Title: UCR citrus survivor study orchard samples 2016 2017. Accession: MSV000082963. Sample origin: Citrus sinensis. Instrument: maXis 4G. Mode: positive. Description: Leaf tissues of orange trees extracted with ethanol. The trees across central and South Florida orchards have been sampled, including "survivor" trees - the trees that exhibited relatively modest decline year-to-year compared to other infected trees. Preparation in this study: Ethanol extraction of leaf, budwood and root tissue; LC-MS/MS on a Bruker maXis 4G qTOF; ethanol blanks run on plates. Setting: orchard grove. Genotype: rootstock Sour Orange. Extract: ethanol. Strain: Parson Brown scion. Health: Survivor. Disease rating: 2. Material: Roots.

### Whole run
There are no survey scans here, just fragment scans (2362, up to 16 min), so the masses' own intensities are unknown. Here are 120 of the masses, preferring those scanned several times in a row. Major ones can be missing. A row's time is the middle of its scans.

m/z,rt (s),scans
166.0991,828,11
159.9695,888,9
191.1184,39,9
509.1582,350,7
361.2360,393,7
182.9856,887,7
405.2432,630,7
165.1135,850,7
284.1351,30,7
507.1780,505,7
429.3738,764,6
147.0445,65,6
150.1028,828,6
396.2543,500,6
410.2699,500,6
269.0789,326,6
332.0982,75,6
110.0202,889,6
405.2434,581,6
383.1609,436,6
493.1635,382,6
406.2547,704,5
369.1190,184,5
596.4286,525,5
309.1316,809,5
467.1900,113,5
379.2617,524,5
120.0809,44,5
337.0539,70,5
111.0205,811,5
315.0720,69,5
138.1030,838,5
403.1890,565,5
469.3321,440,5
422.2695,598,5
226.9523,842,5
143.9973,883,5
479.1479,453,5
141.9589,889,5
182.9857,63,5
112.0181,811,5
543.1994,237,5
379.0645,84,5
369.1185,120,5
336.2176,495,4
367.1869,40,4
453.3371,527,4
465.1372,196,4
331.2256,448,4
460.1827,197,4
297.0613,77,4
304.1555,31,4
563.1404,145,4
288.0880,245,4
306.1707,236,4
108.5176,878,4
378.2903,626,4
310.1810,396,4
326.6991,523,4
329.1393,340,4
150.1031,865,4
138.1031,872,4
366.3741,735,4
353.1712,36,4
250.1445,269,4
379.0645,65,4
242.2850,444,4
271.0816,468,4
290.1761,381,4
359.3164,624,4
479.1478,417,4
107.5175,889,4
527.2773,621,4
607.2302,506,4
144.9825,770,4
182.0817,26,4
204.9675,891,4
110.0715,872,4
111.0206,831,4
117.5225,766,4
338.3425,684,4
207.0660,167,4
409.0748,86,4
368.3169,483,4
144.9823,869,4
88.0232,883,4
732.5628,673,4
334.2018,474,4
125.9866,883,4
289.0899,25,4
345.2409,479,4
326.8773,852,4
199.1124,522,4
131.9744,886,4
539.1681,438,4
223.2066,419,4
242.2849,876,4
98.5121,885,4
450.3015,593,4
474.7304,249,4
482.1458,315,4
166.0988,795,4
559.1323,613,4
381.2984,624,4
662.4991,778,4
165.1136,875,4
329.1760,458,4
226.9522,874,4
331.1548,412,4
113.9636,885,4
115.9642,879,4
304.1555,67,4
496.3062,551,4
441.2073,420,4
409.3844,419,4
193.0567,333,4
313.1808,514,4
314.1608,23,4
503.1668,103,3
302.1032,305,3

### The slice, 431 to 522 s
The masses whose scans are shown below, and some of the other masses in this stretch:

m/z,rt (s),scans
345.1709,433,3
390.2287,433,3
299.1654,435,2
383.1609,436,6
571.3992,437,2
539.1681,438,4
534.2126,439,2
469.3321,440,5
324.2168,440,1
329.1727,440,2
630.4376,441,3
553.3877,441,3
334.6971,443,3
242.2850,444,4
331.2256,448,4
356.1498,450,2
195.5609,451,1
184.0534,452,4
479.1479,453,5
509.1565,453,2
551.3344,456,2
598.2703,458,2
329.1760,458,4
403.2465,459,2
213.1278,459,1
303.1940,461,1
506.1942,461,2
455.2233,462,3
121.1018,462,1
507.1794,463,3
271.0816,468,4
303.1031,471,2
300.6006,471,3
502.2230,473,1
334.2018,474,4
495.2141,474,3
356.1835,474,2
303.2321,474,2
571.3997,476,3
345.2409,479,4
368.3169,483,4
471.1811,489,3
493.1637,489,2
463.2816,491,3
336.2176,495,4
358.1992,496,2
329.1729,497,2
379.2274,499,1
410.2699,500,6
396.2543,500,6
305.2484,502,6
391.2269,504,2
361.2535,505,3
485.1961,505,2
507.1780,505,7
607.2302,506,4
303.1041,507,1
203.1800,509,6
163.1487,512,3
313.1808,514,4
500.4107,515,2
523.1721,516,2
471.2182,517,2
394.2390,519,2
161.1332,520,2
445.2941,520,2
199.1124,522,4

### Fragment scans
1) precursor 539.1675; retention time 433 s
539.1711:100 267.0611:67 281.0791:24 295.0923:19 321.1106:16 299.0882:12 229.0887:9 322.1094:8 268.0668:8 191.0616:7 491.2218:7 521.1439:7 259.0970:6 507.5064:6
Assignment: Ion formula probably C30H28NaO8+. A better scan would help confirm this.

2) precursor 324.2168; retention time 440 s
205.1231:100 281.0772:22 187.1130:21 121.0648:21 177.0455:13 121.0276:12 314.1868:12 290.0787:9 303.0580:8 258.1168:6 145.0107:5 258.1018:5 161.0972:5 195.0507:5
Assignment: Ion formula probably C18H30NO4+. A better scan would help confirm this.
Fragment ions:
  121.0648 C8H9O+
  161.0972 C11H13O+
  205.1231 C13H17O2+

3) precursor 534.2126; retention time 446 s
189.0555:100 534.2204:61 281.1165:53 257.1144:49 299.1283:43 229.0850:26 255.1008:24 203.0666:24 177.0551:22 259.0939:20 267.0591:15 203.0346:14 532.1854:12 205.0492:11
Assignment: Tentative formulas, best first: C22H36N3O10S+, score 0.21.

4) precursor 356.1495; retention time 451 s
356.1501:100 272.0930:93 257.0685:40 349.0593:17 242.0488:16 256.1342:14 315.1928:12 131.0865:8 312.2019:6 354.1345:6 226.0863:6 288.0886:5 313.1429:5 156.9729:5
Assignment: Ion formula probably C20H22NO5+. A better scan would help confirm this.
Fragment ions:
  131.0865 C10H11+
  226.0863 C14H12NO2+
  256.1342 C16H18NO2+
  257.0685 C14H11NO4+•
  272.0930 C15H14NO4+ (loss of C5H8O)
  356.1501 precursor

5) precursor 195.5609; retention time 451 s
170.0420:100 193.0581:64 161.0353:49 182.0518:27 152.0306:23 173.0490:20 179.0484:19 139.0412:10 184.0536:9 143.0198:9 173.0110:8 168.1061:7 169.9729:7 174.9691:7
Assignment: No confident match or formula.

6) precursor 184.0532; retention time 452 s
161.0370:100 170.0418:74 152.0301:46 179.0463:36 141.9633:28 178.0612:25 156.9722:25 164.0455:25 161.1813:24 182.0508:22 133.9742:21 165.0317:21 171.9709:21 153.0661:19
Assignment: Small ions: 164.0455 C7H6N3O2+.

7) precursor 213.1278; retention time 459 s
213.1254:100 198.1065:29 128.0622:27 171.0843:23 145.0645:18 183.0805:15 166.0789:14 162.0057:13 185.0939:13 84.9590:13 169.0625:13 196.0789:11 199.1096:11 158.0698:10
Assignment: Losses from the precursor: C5H8 to 145.0645.

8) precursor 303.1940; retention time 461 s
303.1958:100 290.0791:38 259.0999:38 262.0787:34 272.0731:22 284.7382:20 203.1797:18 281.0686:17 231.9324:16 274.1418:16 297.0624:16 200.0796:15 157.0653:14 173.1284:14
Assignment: No confident match or formula.

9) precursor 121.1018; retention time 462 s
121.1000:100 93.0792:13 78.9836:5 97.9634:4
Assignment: Ion formula probably C9H13+. May be an in-source fragment.

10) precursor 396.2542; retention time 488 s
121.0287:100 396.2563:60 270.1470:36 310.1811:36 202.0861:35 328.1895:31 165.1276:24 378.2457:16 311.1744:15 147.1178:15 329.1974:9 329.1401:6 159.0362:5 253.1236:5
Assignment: Likely formula C25H33NO3 ([M+H]+, ion C25H34NO3+). A better scan would help confirm this.
Fragment ions:
  121.0287 C7H5O2+
  147.1178 C11H15+
  165.1276 C11H17O+
  202.0861 C12H12NO2+
  253.1236 C17H17O2+
  310.1811 C20H24NO2+ (loss of C5H10O)
  396.2563 precursor

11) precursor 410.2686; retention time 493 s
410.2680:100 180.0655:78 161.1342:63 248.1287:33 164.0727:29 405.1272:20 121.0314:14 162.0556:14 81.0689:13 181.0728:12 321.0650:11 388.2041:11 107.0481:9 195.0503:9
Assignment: Unassigned.

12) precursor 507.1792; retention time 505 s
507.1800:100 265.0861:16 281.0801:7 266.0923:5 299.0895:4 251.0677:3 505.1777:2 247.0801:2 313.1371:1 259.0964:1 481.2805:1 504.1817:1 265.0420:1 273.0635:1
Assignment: Ion formula probably C30H28NaO6+. A better scan would help confirm this.
Fragment ions:
  251.0677 C14H12NaO3+
  259.0964 C15H15O4+
  265.0861 C17H13O3+
  299.0895 C15H16NaO5+
  507.1800 precursor

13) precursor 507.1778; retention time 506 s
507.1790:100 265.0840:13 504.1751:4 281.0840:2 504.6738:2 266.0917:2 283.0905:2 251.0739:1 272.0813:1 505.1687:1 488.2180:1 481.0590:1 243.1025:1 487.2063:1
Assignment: Ion formula probably C30H28NaO6+. A better scan would help confirm this.
Fragment ions:
  243.1025 C15H15O3+
  265.0840 C15H14NaO3+
  266.0917 C15H15NaO3+•
  272.0813 C17H13NaO2+•
  507.1790 precursor

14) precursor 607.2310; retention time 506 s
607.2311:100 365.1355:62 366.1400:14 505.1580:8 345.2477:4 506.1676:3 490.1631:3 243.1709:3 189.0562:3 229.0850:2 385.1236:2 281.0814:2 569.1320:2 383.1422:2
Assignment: Ion formula probably C35H36NaO8+.

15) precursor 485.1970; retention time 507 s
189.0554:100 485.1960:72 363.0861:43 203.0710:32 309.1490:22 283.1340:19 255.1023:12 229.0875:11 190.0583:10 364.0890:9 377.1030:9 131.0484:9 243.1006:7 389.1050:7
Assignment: Likely formula C30H28O6 ([M+H]+, ion C30H29O6+). Class: Coumarins and derivatives.
Fragment ions:
  189.0554 C11H9O3+
  203.0710 C12H11O3+
  255.1023 C16H15O3+
  283.1340 C18H19O3+
  309.1490 C20H21O3+
  363.0861 C21H15O6+
  377.1030 C22H17O6+
  485.1960 precursor

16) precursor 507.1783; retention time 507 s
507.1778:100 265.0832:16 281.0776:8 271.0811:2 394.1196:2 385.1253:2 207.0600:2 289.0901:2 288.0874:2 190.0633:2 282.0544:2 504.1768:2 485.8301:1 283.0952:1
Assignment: Elutes with scan 15, and the two masses fit one molecule, C30H28O6, as [M+H]+ there and [M+Na]+ here. So this ion is probably C30H28NaO6+.

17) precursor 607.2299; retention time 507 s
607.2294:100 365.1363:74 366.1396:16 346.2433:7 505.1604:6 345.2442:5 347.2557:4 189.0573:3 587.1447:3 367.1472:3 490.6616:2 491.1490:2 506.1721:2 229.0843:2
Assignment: Ion formula probably C35H36NaO8+.
Fragment ions:
  365.1363 C20H22NaO5+
  607.2294 precursor

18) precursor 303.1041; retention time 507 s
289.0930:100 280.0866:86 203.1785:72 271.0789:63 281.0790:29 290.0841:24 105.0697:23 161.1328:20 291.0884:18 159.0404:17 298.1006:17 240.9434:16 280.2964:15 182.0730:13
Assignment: Small ions: 161.1328 C12H17+, 105.0697 C8H9+.

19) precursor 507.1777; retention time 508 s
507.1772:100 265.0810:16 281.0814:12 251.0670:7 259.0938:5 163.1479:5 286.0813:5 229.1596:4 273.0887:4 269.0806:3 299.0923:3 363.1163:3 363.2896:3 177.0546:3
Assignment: Elutes with scan 15, and the two masses fit one molecule, C30H28O6, as [M+H]+ there and [M+Na]+ here. The ion is then C30H28NaO6+.

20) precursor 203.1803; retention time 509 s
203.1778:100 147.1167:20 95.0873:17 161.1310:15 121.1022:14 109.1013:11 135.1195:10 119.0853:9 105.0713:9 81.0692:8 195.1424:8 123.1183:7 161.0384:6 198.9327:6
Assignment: Losses from the precursor: C4H8 to 147.1167. Small ions: 147.1167 C11H15+, 109.1013 C8H13+.

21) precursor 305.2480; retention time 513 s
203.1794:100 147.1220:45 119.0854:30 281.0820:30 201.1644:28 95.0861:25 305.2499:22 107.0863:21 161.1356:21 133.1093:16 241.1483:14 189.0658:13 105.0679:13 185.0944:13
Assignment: The ion is C20H33O2+. A better scan would help confirm this. Some main peaks are unassigned, so the spectrum may be mixed.

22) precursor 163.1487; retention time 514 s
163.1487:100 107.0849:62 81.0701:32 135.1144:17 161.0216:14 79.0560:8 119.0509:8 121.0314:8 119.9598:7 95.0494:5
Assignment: The ion is C12H19+. A better scan would help confirm this.
Fragment ions:
  81.0701 C6H9+ (loss of C6H10)
  107.0849 C8H11+ (loss of C4H8)
  163.1487 precursor

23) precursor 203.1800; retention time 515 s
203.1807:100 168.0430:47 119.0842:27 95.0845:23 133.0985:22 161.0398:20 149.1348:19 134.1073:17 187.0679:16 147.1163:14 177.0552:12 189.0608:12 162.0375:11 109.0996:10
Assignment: The ion is C15H23+. A better scan would help confirm this.

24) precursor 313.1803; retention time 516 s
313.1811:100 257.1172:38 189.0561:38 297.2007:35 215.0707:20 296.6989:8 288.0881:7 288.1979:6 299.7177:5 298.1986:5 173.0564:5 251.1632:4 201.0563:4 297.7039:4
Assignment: The ion is C20H25O3+. A better scan would help confirm this.

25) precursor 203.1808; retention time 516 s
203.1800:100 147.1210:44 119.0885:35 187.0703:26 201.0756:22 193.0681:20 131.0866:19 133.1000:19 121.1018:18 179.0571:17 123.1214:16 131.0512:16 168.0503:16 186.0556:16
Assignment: Small ions: 121.1018 C9H13+.

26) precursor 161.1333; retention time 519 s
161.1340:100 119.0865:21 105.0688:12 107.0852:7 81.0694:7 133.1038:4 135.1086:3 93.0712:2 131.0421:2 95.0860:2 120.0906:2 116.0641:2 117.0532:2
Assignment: The ion is C12H17+. A better scan would help confirm this.
Fragment ions:
  81.0694 C6H9+ (loss of C6H8)
  95.0860 C7H11+ (loss of C5H6)
  107.0852 C8H11+ (loss of C4H6)
  119.0865 C9H11+ (loss of C3H6)
  161.1340 precursor

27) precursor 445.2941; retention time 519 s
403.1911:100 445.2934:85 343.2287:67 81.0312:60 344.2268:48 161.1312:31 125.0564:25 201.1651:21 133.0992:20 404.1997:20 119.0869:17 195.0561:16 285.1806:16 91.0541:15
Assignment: Ion formula probably C25H42NaO5+.

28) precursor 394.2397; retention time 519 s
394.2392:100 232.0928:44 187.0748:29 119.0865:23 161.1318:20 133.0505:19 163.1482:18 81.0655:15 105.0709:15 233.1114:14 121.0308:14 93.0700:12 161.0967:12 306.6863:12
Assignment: Small ions: 163.1482 C12H19+, 93.0700 C7H9+.

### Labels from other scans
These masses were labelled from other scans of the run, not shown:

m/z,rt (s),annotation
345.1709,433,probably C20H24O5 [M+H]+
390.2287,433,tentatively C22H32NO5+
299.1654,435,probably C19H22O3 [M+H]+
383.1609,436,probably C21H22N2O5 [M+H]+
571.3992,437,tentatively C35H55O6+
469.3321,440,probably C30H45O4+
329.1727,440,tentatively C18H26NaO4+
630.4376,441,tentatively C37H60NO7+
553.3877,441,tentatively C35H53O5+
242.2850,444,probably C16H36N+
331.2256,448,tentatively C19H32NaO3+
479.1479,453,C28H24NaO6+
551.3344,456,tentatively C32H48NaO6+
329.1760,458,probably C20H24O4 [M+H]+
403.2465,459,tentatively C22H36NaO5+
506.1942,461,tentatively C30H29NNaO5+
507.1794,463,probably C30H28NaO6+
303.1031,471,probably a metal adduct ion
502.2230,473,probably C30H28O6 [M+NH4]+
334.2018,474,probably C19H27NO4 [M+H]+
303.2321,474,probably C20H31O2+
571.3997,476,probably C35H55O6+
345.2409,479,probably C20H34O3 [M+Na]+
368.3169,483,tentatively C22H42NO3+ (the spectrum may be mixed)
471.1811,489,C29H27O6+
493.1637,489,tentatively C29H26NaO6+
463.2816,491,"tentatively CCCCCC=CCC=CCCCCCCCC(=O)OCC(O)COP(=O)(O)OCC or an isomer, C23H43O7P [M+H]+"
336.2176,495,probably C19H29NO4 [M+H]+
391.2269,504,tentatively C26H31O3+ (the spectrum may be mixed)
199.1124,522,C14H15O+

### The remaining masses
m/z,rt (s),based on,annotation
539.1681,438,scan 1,tentatively C30H28NaO8+
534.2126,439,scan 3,no label
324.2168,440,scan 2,tentatively C18H30NO4+
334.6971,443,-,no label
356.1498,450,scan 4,tentatively C20H22NO5+
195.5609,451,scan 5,no label
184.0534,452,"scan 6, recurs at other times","no label (perhaps background, or a peak's tail)"
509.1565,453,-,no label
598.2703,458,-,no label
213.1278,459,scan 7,no label
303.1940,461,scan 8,no label
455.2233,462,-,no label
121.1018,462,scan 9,tentatively C9H13+
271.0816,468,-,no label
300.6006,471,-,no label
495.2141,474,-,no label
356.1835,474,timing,probably [M+Na]+ of the molecule that gives 334.2018 (C19H27NO4)
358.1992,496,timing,probably [M+Na]+ of the molecule that gives 336.2176 (C19H29NO4)
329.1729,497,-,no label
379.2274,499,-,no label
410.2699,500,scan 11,no label
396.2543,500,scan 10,probably C25H33NO3 [M+H]+
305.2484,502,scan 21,probably C20H33O2+ (the spectrum may be mixed)
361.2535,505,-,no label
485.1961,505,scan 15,probably C30H28O6 [M+H]+
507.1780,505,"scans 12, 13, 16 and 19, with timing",probably [M+Na]+ of the molecule that gives 485.1961 (C30H28O6)
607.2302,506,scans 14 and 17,tentatively C35H36NaO8+
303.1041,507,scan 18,no label
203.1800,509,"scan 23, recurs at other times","probably C15H23+ (perhaps background, or a peak's tail)"
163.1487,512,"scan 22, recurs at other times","probably C12H19+ (perhaps background, or a peak's tail)"
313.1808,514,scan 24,probably C20H25O3+
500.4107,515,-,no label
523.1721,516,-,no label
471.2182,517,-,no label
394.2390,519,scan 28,no label
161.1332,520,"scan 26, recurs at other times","probably C12H17+ (perhaps background, or a peak's tail)"
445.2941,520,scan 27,tentatively C25H42NaO5+

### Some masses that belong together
- At 474 s, 2 masses probably come from one molecule, C19H27NO4: 334.2018 [M+H]+ and 356.1835 [M+Na]+.
- At 495 s, 2 masses probably come from one molecule, C19H29NO4: 336.2176 [M+H]+ and 358.1992 [M+Na]+.
- At 505 s, 2 masses probably come from one molecule, C30H28O6: 485.1961 [M+H]+ and 507.1780 [M+Na]+.